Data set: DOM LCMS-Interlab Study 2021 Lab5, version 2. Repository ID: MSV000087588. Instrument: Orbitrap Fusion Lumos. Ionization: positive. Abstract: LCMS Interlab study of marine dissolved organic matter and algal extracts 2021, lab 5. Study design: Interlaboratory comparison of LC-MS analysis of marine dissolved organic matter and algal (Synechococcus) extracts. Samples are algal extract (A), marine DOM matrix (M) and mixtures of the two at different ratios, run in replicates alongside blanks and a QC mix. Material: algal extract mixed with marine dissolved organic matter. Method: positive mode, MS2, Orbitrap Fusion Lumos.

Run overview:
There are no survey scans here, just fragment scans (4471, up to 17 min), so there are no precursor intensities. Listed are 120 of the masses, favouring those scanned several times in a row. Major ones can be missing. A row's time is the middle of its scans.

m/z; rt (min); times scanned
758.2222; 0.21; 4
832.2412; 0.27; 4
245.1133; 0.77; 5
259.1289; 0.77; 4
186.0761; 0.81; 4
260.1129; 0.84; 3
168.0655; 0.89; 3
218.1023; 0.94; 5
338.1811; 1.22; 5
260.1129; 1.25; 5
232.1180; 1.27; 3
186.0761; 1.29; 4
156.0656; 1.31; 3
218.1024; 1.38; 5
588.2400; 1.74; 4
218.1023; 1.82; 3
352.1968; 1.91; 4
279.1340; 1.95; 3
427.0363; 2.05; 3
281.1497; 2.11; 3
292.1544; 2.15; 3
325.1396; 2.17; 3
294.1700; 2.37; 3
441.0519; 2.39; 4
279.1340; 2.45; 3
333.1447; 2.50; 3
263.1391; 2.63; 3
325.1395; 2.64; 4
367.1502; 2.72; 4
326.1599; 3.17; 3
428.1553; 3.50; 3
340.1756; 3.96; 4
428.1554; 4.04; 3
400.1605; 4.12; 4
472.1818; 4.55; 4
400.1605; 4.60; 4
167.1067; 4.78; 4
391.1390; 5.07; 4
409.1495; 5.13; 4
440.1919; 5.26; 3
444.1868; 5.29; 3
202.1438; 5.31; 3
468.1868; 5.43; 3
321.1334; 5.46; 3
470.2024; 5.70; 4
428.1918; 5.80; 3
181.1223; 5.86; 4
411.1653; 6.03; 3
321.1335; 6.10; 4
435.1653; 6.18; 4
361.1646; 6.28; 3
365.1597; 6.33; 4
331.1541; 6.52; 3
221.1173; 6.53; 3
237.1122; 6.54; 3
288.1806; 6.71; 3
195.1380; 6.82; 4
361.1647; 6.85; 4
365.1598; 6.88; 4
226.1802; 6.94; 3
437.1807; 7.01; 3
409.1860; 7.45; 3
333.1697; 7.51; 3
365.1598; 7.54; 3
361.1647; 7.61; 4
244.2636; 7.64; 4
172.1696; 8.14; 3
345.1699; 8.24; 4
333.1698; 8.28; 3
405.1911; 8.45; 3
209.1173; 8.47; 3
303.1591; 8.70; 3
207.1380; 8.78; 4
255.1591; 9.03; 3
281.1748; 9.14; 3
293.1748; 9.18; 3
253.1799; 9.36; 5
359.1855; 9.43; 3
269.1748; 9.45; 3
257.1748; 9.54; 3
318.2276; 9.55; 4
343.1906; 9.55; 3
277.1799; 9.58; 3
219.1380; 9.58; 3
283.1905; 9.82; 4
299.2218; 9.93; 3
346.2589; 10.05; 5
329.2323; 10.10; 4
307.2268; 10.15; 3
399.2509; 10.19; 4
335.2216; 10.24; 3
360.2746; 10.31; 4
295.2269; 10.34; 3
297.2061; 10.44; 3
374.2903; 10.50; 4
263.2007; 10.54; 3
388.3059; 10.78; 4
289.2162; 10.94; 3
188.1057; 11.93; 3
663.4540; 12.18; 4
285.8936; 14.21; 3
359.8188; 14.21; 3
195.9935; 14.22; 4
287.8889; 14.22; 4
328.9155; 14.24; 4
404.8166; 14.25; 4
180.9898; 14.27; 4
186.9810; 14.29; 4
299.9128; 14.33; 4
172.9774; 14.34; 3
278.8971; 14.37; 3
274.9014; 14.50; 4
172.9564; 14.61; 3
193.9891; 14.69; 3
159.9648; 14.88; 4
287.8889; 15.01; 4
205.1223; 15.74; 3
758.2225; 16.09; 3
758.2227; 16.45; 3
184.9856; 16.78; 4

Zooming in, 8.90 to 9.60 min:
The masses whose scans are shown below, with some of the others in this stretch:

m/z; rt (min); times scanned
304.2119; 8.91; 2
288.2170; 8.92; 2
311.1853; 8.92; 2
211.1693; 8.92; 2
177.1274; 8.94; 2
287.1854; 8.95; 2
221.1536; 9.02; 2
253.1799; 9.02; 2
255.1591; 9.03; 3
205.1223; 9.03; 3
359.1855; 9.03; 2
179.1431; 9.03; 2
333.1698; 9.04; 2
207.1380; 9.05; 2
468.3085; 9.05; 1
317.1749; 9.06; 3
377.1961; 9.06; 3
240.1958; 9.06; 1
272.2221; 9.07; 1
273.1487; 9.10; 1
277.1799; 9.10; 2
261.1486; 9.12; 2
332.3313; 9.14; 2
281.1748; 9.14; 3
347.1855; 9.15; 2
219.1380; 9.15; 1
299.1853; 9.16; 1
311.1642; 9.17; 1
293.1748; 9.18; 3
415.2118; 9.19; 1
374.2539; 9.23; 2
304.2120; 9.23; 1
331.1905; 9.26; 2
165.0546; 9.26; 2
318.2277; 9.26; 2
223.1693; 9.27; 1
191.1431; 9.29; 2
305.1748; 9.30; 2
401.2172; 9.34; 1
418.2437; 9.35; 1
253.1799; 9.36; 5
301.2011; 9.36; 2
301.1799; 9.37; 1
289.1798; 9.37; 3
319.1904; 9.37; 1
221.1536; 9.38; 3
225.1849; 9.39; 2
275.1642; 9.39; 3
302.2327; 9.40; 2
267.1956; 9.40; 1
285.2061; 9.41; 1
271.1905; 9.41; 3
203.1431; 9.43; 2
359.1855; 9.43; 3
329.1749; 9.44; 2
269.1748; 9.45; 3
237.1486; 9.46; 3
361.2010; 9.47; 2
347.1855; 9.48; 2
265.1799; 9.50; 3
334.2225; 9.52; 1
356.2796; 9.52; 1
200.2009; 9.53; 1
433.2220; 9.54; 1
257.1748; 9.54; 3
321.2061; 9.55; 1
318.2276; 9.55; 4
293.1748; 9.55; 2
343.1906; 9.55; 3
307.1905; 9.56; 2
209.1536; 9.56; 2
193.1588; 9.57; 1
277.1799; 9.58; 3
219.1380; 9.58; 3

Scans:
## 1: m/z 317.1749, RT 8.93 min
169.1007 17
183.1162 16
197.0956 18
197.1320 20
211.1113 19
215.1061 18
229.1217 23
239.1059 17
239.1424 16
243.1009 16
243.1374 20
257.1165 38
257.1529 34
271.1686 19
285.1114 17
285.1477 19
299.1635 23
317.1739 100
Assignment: The ion is C19H25O4+. Estimated probability 1.00.
Assigned peaks:
  m/z 317.1739 precursor
  m/z 299.1635 C19H23O3+
  m/z 285.1477 C18H21O3+
  m/z 271.1686 C18H23O2+
  m/z 257.1529 C17H21O2+
  m/z 257.1165 C16H17O3+
  m/z 243.1374 C16H19O2+
  m/z 243.1009 C15H15O3+
  m/z 239.1424 C17H19O+
  m/z 239.1059 C16H15O2+
  m/z 229.1217 C15H17O2+
  m/z 215.1061 C14H15O2+
  m/z 211.1113 C15H15O+
  m/z 197.1320 C15H17+
  m/z 197.0956 C14H13O+
  m/z 183.1162 C14H15+
  m/z 169.1007 C13H13+

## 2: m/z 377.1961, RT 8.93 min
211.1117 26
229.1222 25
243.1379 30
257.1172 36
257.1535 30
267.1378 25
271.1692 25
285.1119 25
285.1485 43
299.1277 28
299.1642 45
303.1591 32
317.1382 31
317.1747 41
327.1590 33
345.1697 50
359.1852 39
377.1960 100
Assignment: Likely formula C21H28O6 ([M+H]+, ion C21H29O6+). Estimated probability 0.88.
Assigned peaks:
  m/z 377.1960 precursor
  m/z 359.1852 C21H27O5+
  m/z 345.1697 C20H25O5+
  m/z 327.1590 C20H23O4+
  m/z 317.1747 C19H25O4+
  m/z 317.1382 C18H21O5+
  m/z 303.1591 C18H23O4+
  m/z 299.1642 C19H23O3+
  m/z 299.1277 C18H19O4+
  m/z 285.1485 C18H21O3+
  m/z 271.1692 C18H23O2+
  m/z 267.1378 C18H19O2+
  m/z 257.1535 C17H21O2+
  m/z 257.1172 C16H17O3+
  m/z 243.1379 C16H19O2+
  m/z 229.1222 C15H17O2+
  m/z 211.1117 C15H15O+

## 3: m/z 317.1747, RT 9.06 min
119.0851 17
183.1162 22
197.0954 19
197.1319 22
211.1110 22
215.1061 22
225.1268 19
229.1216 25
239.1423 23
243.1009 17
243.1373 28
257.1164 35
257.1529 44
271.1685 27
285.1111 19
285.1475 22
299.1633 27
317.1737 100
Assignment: The ion is C19H25O4+. Estimated probability 1.00.
Assigned peaks:
  m/z 317.1737 precursor
  m/z 299.1633 C19H23O3+
  m/z 285.1475 C18H21O3+
  m/z 271.1685 C18H23O2+
  m/z 257.1529 C17H21O2+
  m/z 257.1164 C16H17O3+
  m/z 243.1373 C16H19O2+
  m/z 243.1009 C15H15O3+
  m/z 239.1423 C17H19O+
  m/z 229.1216 C15H17O2+
  m/z 225.1268 C16H17O+
  m/z 215.1061 C14H15O2+
  m/z 211.1110 C15H15O+
  m/z 197.1319 C15H17+
  m/z 197.0954 C14H13O+
  m/z 183.1162 C14H15+
  m/z 119.0851 C9H11+

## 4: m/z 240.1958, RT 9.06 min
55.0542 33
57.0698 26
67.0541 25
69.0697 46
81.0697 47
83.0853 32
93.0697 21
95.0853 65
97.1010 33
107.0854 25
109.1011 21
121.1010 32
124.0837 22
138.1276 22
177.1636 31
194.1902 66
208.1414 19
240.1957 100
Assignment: The ion is C14H26NO2+. Estimated probability 0.99.
Assigned peaks:
  m/z 240.1957 precursor
  m/z 194.1902 C13H24N+
  m/z 177.1636 C13H21+
  m/z 138.1276 C9H16N+
  m/z 121.1010 C9H13+
  m/z 109.1011 C8H13+
  m/z 107.0854 C8H11+
  m/z 97.1010 C7H13+
  m/z 95.0853 C7H11+
  m/z 93.0697 C7H9+
  m/z 83.0853 C6H11+
  m/z 81.0697 C6H9+
  m/z 69.0697 C5H9+
  m/z 67.0541 C5H7+
  m/z 57.0698 C4H9+
  m/z 55.0542 C4H7+

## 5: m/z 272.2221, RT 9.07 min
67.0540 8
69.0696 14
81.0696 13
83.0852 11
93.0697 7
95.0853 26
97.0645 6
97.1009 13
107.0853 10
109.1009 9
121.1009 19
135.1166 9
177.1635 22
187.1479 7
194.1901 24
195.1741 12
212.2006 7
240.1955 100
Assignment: The ion is C15H30NO3+. Estimated probability 1.00.
Assigned peaks:
  m/z 240.1955 C14H26NO2+
  m/z 212.2006 C13H26NO+
  m/z 195.1741 C13H23O+
  m/z 194.1901 C13H24N+
  m/z 187.1479 C14H19+
  m/z 177.1635 C13H21+
  m/z 135.1166 C10H15+
  m/z 121.1009 C9H13+
  m/z 109.1009 C8H13+
  m/z 107.0853 C8H11+
  m/z 97.1009 C7H13+
  m/z 97.0645 C6H9O+
  m/z 95.0853 C7H11+
  m/z 93.0697 C7H9+
  m/z 83.0852 C6H11+
  m/z 81.0696 C6H9+
  m/z 69.0696 C5H9+
  m/z 67.0540 C5H7+

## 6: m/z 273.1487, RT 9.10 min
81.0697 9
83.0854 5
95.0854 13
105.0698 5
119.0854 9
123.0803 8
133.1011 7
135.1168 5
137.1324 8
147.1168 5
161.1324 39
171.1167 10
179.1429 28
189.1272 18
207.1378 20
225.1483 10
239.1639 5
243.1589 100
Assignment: Tentative composition C17H21O3+.

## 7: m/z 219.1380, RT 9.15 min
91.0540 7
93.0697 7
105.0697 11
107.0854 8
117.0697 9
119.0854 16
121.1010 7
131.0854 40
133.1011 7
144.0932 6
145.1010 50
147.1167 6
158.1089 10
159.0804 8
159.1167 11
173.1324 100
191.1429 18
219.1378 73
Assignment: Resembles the [M+H]+ spectrum of Atractylenolide I (C=C1CCCC2(C)C=C3OC(=O)C(C)=C3CC12, m/z 231.1380); the precursor differs by -C. 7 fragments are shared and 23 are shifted. So [M+H]+ of C14H18O2. Treat the relationship as a lead only.
Assigned peaks:
  m/z 219.1378 precursor
  m/z 173.1324 C13H17+
  m/z 159.1167 C12H15+
  m/z 158.1089 C12H14+•
  m/z 147.1167 C11H15+
  m/z 145.1010 C11H13+
  m/z 133.1011 C10H13+
  m/z 131.0854 C10H11+
  m/z 121.1010 C9H13+
  m/z 119.0854 C9H11+
  m/z 117.0697 C9H9+
  m/z 107.0854 C8H11+
  m/z 105.0697 C8H9+
  m/z 93.0697 C7H9+
  m/z 91.0540 C7H7+

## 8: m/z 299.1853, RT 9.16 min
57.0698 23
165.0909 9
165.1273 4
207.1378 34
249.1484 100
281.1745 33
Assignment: The ion is C16H27O5+. Estimated probability 1.00.
Assigned peaks:
  m/z 281.1745 C16H25O4+
  m/z 249.1484 C15H21O3+
  m/z 207.1378 C13H19O2+
  m/z 165.1273 C11H17O+
  m/z 165.0909 C10H13O2+
  m/z 57.0698 C4H9+

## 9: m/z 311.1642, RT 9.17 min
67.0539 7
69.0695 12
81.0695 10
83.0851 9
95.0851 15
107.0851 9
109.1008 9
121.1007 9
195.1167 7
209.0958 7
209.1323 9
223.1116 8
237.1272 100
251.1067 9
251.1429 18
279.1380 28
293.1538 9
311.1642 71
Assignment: The ion is C20H23O3+. Estimated probability 1.00.
Assigned peaks:
  m/z 311.1642 precursor
  m/z 293.1538 C20H21O2+
  m/z 279.1380 C19H19O2+
  m/z 251.1429 C18H19O+
  m/z 251.1067 C17H15O2+
  m/z 237.1272 C17H17O+
  m/z 223.1116 C16H15O+
  m/z 209.1323 C16H17+
  m/z 209.0958 C15H13O+
  m/z 195.1167 C15H15+
  m/z 121.1007 C9H13+
  m/z 109.1008 C8H13+
  m/z 107.0851 C8H11+
  m/z 95.0851 C7H11+
  m/z 83.0851 C6H11+
  m/z 81.0695 C6H9+
  m/z 69.0695 C5H9+
  m/z 67.0539 C5H7+

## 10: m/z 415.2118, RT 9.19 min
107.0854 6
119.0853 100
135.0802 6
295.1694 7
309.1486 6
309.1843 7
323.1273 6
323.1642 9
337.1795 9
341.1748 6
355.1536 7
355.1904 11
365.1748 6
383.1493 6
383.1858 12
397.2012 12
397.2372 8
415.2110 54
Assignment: The ion is C24H31O6+. Estimated probability 1.00.
Assigned peaks:
  m/z 415.2110 precursor
  m/z 397.2012 C24H29O5+
  m/z 383.1858 C23H27O5+
  m/z 365.1748 C23H25O4+
  m/z 355.1904 C22H27O4+
  m/z 355.1536 C21H23O5+
  m/z 341.1748 C21H25O4+
  m/z 337.1795 C22H25O3+
  m/z 323.1642 C21H23O3+
  m/z 309.1843 C21H25O2+
  m/z 309.1486 C20H21O3+
  m/z 295.1694 C20H23O2+
  m/z 135.0802 C9H11O+
  m/z 119.0853 C9H11+
  m/z 107.0854 C8H11+

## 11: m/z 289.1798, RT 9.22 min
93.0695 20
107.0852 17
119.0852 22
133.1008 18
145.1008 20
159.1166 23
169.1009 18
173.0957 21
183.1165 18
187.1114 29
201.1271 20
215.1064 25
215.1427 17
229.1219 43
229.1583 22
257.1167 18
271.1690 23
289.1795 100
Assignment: The ion is C18H25O3+. Estimated probability 0.99.
Assigned peaks:
  m/z 289.1795 precursor
  m/z 271.1690 C18H23O2+
  m/z 229.1583 C16H21O+
  m/z 229.1219 C15H17O2+
  m/z 215.1427 C15H19O+
  m/z 215.1064 C14H15O2+
  m/z 201.1271 C14H17O+
  m/z 187.1114 C13H15O+
  m/z 183.1165 C14H15+
  m/z 173.0957 C12H13O+
  m/z 169.1009 C13H13+
  m/z 159.1166 C12H15+
  m/z 145.1008 C11H13+
  m/z 133.1008 C10H13+
  m/z 119.0852 C9H11+
  m/z 107.0852 C8H11+
  m/z 93.0695 C7H9+

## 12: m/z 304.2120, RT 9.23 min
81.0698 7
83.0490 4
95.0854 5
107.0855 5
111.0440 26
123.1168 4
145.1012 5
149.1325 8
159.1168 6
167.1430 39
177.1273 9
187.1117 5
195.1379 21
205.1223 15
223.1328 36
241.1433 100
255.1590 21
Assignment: The ion is C15H30NO5+. Estimated probability 1.00.
Assigned peaks:
  m/z 255.1590 C14H23O4+
  m/z 241.1433 C13H21O4+
  m/z 223.1328 C13H19O3+
  m/z 205.1223 C13H17O2+
  m/z 195.1379 C12H19O2+
  m/z 187.1117 C13H15O+
  m/z 177.1273 C12H17O+
  m/z 167.1430 C11H19O+
  m/z 159.1168 C12H15+
  m/z 149.1325 C11H17+
  m/z 145.1012 C11H13+
  m/z 123.1168 C9H15+
  m/z 111.0440 C6H7O2+
  m/z 107.0855 C8H11+
  m/z 95.0854 C7H11+
  m/z 83.0490 C5H7O+
  m/z 81.0698 C6H9+

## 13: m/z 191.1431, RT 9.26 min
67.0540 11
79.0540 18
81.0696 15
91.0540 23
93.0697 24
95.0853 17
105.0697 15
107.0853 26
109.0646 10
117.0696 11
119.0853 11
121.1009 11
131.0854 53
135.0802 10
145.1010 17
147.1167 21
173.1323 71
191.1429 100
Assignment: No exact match. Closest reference: b-Caryophyllene oxide, C=C1CCC2OC2(C)CCC2C1CC2(C)C ([M+H]+ 221.1900), shifted by -30.0470 (-C2H6). 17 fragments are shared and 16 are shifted. Formula C13H18O, [M+H]+. The formula is firmer than the structure.
Assigned peaks:
  m/z 191.1429 precursor
  m/z 173.1323 C13H17+
  m/z 147.1167 C11H15+
  m/z 145.1010 C11H13+
  m/z 135.0802 C9H11O+
  m/z 131.0854 C10H11+
  m/z 121.1009 C9H13+
  m/z 119.0853 C9H11+
  m/z 117.0696 C9H9+
  m/z 109.0646 C7H9O+
  m/z 107.0853 C8H11+
  m/z 105.0697 C8H9+
  m/z 95.0853 C7H11+
  m/z 93.0697 C7H9+
  m/z 91.0540 C7H7+
  m/z 81.0696 C6H9+
  m/z 79.0540 C6H7+
  m/z 67.0540 C5H7+

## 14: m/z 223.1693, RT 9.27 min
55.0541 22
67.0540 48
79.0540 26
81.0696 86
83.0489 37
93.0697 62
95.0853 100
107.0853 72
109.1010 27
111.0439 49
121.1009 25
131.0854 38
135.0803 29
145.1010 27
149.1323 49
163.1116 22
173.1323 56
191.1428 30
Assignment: The ion is C14H23O2+. Estimated probability 1.00.
Assigned peaks:
  m/z 191.1428 C13H19O+
  m/z 173.1323 C13H17+
  m/z 163.1116 C11H15O+
  m/z 149.1323 C11H17+
  m/z 145.1010 C11H13+
  m/z 135.0803 C9H11O+
  m/z 121.1009 C9H13+
  m/z 111.0439 C6H7O2+
  m/z 109.1010 C8H13+
  m/z 107.0853 C8H11+
  m/z 95.0853 C7H11+
  m/z 93.0697 C7H9+
  m/z 83.0489 C5H7O+
  m/z 81.0696 C6H9+
  m/z 79.0540 C6H7+
  m/z 67.0540 C5H7+
  m/z 55.0541 C4H7+

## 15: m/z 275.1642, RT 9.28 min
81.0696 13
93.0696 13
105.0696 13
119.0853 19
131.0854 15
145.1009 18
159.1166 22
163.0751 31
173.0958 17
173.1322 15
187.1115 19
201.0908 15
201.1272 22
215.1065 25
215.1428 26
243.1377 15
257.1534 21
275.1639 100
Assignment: The ion is C17H23O3+. Estimated probability 1.00.
Assigned peaks:
  m/z 275.1639 precursor
  m/z 257.1534 C17H21O2+
  m/z 243.1377 C16H19O2+
  m/z 215.1428 C15H19O+
  m/z 215.1065 C14H15O2+
  m/z 201.1272 C14H17O+
  m/z 201.0908 C13H13O2+
  m/z 187.1115 C13H15O+
  m/z 173.1322 C13H17+
  m/z 173.0958 C12H13O+
  m/z 163.0751 C10H11O2+
  m/z 159.1166 C12H15+
  m/z 145.1009 C11H13+
  m/z 131.0854 C10H11+
  m/z 119.0853 C9H11+
  m/z 105.0696 C8H9+
  m/z 93.0696 C7H9+
  m/z 81.0696 C6H9+

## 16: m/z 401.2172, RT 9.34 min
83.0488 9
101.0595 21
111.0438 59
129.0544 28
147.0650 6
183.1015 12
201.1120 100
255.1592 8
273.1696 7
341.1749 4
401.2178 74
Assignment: The ion is C20H33O8+. Estimated probability 0.99.
Assigned peaks:
  m/z 401.2178 precursor
  m/z 273.1696 C14H25O5+
  m/z 255.1592 C14H23O4+
  m/z 201.1120 C10H17O4+
  m/z 183.1015 C10H15O3+
  m/z 147.0650 C6H11O4+
  m/z 129.0544 C6H9O3+
  m/z 111.0438 C6H7O2+
  m/z 101.0595 C5H9O2+
  m/z 83.0488 C5H7O+

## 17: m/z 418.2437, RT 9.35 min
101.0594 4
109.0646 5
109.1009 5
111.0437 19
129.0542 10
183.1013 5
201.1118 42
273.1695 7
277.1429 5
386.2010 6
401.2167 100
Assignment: [M+NH4]+ of C20H32O8; best candidate, uncertain: (AA-BD)2 cylic, O=C1CCCCC(=O)OCCCCOC(=O)CCCCC(=O)OCCCCO1. Estimated probability 0.67.
Assigned peaks:
  m/z 401.2167 C20H33O8+
  m/z 273.1695 C14H25O5+
  m/z 201.1118 C10H17O4+
  m/z 183.1013 C10H15O3+
  m/z 129.0542 C6H9O3+
  m/z 111.0437 C6H7O2+
  m/z 109.1009 C8H13+
  m/z 109.0646 C7H9O+
  m/z 101.0594 C5H9O2+
Chance of each structure for C20H32O8 [M+NH4]+:
  67% (AA-BD)2 cylic, O=C1CCCCC(=O)OCCCCOC(=O)CCCCC(=O)OCCCCO1
  33% something else

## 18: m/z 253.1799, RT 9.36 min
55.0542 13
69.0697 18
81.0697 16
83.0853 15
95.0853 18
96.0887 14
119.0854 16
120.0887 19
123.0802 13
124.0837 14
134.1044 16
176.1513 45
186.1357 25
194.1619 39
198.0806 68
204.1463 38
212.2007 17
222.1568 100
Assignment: The ion is C15H25O3+. This scan alone may not settle the call. Much of the strong signal is not assigned to this ion.

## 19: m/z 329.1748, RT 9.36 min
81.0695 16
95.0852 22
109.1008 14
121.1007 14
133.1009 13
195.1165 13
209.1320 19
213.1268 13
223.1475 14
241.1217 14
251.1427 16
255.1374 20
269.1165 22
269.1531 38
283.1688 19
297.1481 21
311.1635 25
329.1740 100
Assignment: The ion is C20H25O4+. Estimated probability 1.00.
Assigned peaks:
  m/z 329.1740 precursor
  m/z 311.1635 C20H23O3+
  m/z 297.1481 C19H21O3+
  m/z 283.1688 C19H23O2+
  m/z 269.1531 C18H21O2+
  m/z 269.1165 C17H17O3+
  m/z 255.1374 C17H19O2+
  m/z 251.1427 C18H19O+
  m/z 241.1217 C16H17O2+
  m/z 223.1475 C17H19+
  m/z 213.1268 C15H17O+
  m/z 209.1320 C16H17+
  m/z 195.1165 C15H15+
  m/z 133.1009 C10H13+
  m/z 121.1007 C9H13+
  m/z 109.1008 C8H13+
  m/z 95.0852 C7H11+
  m/z 81.0695 C6H9+

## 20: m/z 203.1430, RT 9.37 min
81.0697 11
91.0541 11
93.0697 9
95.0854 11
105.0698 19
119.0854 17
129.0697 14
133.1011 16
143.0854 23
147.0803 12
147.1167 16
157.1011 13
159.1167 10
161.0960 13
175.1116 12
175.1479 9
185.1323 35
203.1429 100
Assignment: Level 3: related to the [M+H-H2O]+ ion of 8a-methyl-3,5-dimethylidene-dodecahydronaphtho[2,3-b]furan-2-one, C=C1C(=O)OC2CC3(C)CCCC(=C)C3CC12, with -C (-12.0000 Da). (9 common, 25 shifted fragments) Ion formula C14H19O+. Treat the relationship as a lead only.
Assigned peaks:
  m/z 203.1429 precursor
  m/z 185.1323 C14H17+
  m/z 175.1479 C13H19+
  m/z 175.1116 C12H15O+
  m/z 161.0960 C11H13O+
  m/z 159.1167 C12H15+
  m/z 157.1011 C12H13+
  m/z 147.1167 C11H15+
  m/z 147.0803 C10H11O+
  m/z 143.0854 C11H11+
  m/z 133.1011 C10H13+
  m/z 129.0697 C10H9+
  m/z 119.0854 C9H11+
  m/z 105.0698 C8H9+
  m/z 95.0854 C7H11+
  m/z 93.0697 C7H9+
  m/z 91.0541 C7H7+
  m/z 81.0697 C6H9+

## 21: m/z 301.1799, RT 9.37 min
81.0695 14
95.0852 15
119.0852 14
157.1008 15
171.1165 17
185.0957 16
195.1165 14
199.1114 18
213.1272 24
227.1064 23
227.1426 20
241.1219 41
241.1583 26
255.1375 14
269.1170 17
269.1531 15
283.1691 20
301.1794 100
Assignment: The ion is C19H25O3+. Estimated probability 1.00.
Assigned peaks:
  m/z 301.1794 precursor
  m/z 283.1691 C19H23O2+
  m/z 269.1531 C18H21O2+
  m/z 255.1375 C17H19O2+
  m/z 241.1583 C17H21O+
  m/z 241.1219 C16H17O2+
  m/z 227.1426 C16H19O+
  m/z 227.1064 C15H15O2+
  m/z 213.1272 C15H17O+
  m/z 199.1114 C14H15O+
  m/z 195.1165 C15H15+
  m/z 185.0957 C13H13O+
  m/z 171.1165 C13H15+
  m/z 157.1008 C12H13+
  m/z 119.0852 C9H11+
  m/z 95.0852 C7H11+
  m/z 81.0695 C6H9+

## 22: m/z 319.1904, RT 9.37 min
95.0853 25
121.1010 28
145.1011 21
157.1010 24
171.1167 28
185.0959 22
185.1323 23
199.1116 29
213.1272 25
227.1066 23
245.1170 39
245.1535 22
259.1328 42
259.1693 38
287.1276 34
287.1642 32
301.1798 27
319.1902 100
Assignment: The ion is C19H27O4+. Estimated probability 1.00.
Assigned peaks:
  m/z 319.1902 precursor
  m/z 301.1798 C19H25O3+
  m/z 287.1642 C18H23O3+
  m/z 259.1693 C17H23O2+
  m/z 259.1328 C16H19O3+
  m/z 245.1535 C16H21O2+
  m/z 245.1170 C15H17O3+
  m/z 213.1272 C15H17O+
  m/z 199.1116 C14H15O+
  m/z 185.1323 C14H17+
  m/z 185.0959 C13H13O+
  m/z 171.1167 C13H15+
  m/z 157.1010 C12H13+
  m/z 145.1011 C11H13+
  m/z 121.1010 C9H13+
  m/z 95.0853 C7H11+

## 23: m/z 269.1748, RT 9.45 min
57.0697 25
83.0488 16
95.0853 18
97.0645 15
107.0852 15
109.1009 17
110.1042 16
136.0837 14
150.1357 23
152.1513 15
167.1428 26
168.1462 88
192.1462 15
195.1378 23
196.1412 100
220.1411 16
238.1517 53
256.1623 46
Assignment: The ion is C15H25O4+. This scan alone may not settle the call. Much of the strong signal is not assigned to this ion.

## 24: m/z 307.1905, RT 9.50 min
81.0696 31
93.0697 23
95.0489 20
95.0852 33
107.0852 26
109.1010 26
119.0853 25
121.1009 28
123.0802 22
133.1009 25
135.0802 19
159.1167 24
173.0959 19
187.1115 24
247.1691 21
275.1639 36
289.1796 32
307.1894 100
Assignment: The ion is C18H27O4+. Estimated probability 1.00.
Assigned peaks:
  m/z 307.1894 precursor
  m/z 289.1796 C18H25O3+
  m/z 275.1639 C17H23O3+
  m/z 247.1691 C16H23O2+
  m/z 187.1115 C13H15O+
  m/z 173.0959 C12H13O+
  m/z 159.1167 C12H15+
  m/z 135.0802 C9H11O+
  m/z 133.1009 C10H13+
  m/z 123.0802 C8H11O+
  m/z 121.1009 C9H13+
  m/z 119.0853 C9H11+
  m/z 109.1010 C8H13+
  m/z 107.0852 C8H11+
  m/z 95.0852 C7H11+
  m/z 95.0489 C6H7O+
  m/z 93.0697 C7H9+
  m/z 81.0696 C6H9+

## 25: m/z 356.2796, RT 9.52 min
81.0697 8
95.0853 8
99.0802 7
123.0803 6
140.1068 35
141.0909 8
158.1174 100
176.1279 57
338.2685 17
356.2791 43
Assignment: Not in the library, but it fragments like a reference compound (CC(C)CC1NC(=O)CCCCCCCC(C)OC(=O)CC1O) offset by +28.0313 = +C2H4. 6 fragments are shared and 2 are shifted. So [M+H]+ of C20H37NO4. Treat the relationship as a lead only.
Assigned peaks:
  m/z 356.2791 precursor
  m/z 338.2685 C20H36NO3+
  m/z 176.1279 C8H18NO3+
  m/z 158.1174 C8H16NO2+
  m/z 140.1068 C8H14NO+
  m/z 123.0803 C8H11O+

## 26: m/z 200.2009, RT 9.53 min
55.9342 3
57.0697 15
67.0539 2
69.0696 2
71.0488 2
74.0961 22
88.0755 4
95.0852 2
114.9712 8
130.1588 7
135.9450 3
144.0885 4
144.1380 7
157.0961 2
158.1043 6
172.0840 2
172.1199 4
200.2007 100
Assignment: Likely formula C12H25NO ([M+H]+, ion C12H26NO+). Estimated probability 0.98.
Assigned peaks:
  m/z 200.2007 precursor
  m/z 144.1380 C8H18NO+
  m/z 130.1588 C8H20N+
  m/z 95.0852 C7H11+
  m/z 88.0755 C4H10NO+
  m/z 74.0961 C4H12N+
  m/z 71.0488 C4H7O+
  m/z 69.0696 C5H9+
  m/z 67.0539 C5H7+
  m/z 57.0697 C4H9+
Chance of each structure for C12H25NO [M+H]+:
  23% N,N-dibutylbutanamide, CCCCN(CCCC)C(=O)CCC
  77% something else

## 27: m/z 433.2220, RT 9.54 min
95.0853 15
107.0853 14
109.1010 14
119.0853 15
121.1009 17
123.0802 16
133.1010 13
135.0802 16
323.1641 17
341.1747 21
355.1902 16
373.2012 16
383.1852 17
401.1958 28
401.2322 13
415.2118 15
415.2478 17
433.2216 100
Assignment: The ion is C24H33O7+. Estimated probability 0.99.
Assigned peaks:
  m/z 433.2216 precursor
  m/z 415.2118 C24H31O6+
  m/z 401.1958 C23H29O6+
  m/z 383.1852 C23H27O5+
  m/z 373.2012 C22H29O5+
  m/z 355.1902 C22H27O4+
  m/z 341.1747 C21H25O4+
  m/z 323.1641 C21H23O3+
  m/z 135.0802 C9H11O+
  m/z 133.1010 C10H13+
  m/z 123.0802 C8H11O+
  m/z 121.1009 C9H13+
  m/z 119.0853 C9H11+
  m/z 109.1010 C8H13+
  m/z 107.0853 C8H11+
  m/z 95.0853 C7H11+
Chance of each structure for C24H34O8 [M+H-H2O]+:
  11% Nigakilactone E, COC1=CC(C)C2CC3OC(=O)CC4C(C)(O)C(OC)C(OC(C)=O)C(C2(C)C1=O)C34C
  8% COC1=CC(C)C2CC3OC(=O)CC4(O)C(C)C(OC)C(OC(C)=O)C(C2(C)C1=O)C34C (in silico)
  81% something else

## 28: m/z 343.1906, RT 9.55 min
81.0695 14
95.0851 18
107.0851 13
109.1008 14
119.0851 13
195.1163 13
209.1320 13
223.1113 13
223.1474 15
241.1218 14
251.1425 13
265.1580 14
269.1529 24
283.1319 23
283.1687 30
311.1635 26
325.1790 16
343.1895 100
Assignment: The ion is C21H27O4+. Estimated probability 0.99.
Assigned peaks:
  m/z 343.1895 precursor
  m/z 325.1790 C21H25O3+
  m/z 311.1635 C20H23O3+
  m/z 283.1687 C19H23O2+
  m/z 283.1319 C18H19O3+
  m/z 269.1529 C18H21O2+
  m/z 265.1580 C19H21O+
  m/z 251.1425 C18H19O+
  m/z 241.1218 C16H17O2+
  m/z 223.1474 C17H19+
  m/z 223.1113 C16H15O+
  m/z 209.1320 C16H17+
  m/z 195.1163 C15H15+
  m/z 119.0851 C9H11+
  m/z 109.1008 C8H13+
  m/z 107.0851 C8H11+
  m/z 95.0851 C7H11+
  m/z 81.0695 C6H9+

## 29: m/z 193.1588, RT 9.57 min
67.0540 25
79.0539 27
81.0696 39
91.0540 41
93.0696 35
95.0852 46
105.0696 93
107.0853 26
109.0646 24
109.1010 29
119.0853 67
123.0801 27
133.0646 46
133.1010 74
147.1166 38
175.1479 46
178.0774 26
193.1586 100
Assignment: The ion is C13H21O+. Estimated probability 1.00.
Assigned peaks:
  m/z 193.1586 precursor
  m/z 175.1479 C13H19+
  m/z 147.1166 C11H15+
  m/z 133.1010 C10H13+
  m/z 123.0801 C8H11O+
  m/z 119.0853 C9H11+
  m/z 109.1010 C8H13+
  m/z 109.0646 C7H9O+
  m/z 107.0853 C8H11+
  m/z 105.0696 C8H9+
  m/z 95.0852 C7H11+
  m/z 93.0696 C7H9+
  m/z 91.0540 C7H7+
  m/z 81.0696 C6H9+
  m/z 79.0539 C6H7+
  m/z 67.0540 C5H7+

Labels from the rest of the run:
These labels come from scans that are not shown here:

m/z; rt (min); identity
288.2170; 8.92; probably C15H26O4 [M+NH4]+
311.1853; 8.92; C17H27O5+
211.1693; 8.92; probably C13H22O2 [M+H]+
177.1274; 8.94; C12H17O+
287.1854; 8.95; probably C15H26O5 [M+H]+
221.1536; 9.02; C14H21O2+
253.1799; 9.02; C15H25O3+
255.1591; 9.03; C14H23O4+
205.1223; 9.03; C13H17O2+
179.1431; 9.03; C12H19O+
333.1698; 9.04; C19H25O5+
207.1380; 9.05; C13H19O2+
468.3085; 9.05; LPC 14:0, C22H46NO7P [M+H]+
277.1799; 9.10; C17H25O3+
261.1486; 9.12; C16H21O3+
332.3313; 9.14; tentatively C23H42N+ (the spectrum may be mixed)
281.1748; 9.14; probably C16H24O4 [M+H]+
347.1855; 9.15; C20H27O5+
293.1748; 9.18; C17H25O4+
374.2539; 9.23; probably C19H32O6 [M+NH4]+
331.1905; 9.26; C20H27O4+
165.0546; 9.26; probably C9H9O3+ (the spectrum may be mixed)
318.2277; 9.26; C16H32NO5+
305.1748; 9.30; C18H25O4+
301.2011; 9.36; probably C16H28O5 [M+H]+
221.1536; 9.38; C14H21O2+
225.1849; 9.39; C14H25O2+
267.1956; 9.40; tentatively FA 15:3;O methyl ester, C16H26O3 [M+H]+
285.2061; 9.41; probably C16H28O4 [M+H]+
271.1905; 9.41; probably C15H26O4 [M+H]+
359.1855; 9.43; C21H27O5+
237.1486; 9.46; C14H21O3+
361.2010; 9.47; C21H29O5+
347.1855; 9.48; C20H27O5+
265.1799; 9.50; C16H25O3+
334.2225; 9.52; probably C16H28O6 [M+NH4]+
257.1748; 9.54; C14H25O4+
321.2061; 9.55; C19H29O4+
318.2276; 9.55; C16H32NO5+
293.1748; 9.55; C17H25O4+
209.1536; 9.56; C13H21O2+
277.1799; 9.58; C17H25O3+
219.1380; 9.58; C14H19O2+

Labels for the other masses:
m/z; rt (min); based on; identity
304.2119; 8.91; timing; probably [M+NH4]+ of the molecule that gives 287.1854 (C15H26O5)
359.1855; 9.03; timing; probably [M+H-H2O]+ of the molecule that gives 377.1961 (C21H28O6)
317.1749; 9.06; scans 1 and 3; C19H25O4+
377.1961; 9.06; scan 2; probably C21H28O6 [M+H]+
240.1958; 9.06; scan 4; C14H26NO2+
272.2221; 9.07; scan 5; C15H30NO3+
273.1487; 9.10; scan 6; tentatively C17H21O3+
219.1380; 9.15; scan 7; probably C14H18O2 [M+H]+
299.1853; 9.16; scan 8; C16H27O5+
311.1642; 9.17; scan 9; C20H23O3+
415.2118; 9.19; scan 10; C24H31O6+
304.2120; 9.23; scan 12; C15H30NO5+
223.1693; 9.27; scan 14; C14H23O2+
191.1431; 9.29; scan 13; probably C13H18O [M+H]+
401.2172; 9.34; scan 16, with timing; probably [M+H]+ of the molecule that gives 418.2437 (tentatively (AA-BD)2 cylic), usually a lab contaminant
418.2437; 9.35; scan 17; tentatively (AA-BD)2 cylic, C20H32O8 [M+NH4]+, usually a lab contaminant
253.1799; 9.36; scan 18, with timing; probably [M+H-H2O]+ of the molecule that gives 271.1905 (C15H26O4)
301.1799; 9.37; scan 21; C19H25O3+
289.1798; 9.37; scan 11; C18H25O3+
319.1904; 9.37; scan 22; C19H27O4+
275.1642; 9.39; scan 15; C17H23O3+
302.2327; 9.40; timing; probably [M+NH4]+ of the molecule that gives 285.2061 (C16H28O4)
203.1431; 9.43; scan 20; C14H19O+
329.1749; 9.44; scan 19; C20H25O4+
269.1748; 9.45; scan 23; probably C15H25O4+ (the spectrum may be mixed)
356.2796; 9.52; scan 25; probably C20H37NO4 [M+H]+
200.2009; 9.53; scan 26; probably C12H25NO [M+H]+
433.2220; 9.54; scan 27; C24H33O7+
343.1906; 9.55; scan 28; C21H27O4+
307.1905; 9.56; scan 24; C18H27O4+
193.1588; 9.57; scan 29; C13H21O+

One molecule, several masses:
- At 8.95 min, 2 masses probably come from one molecule, C15H26O5: 287.1854 [M+H]+ and 304.2119 [M+NH4]+.
- At 9.06 min, 2 masses probably come from one molecule, C21H28O6: 377.1961 [M+H]+ and 359.1855 [M+H-H2O]+.
- At 9.35 min, 2 masses probably come from one molecule, tentatively (AA-BD)2 cylic (C20H32O8), usually a lab contaminant: 418.2437 [M+NH4]+ and 401.2172 [M+H]+.
- At 9.41 min, 2 masses probably come from one molecule, C16H28O4: 285.2061 [M+H]+ and 302.2327 [M+NH4]+.
- At 9.41 min, 2 masses probably come from one molecule, C15H26O4: 271.1905 [M+H]+ and 253.1799 [M+H-H2O]+.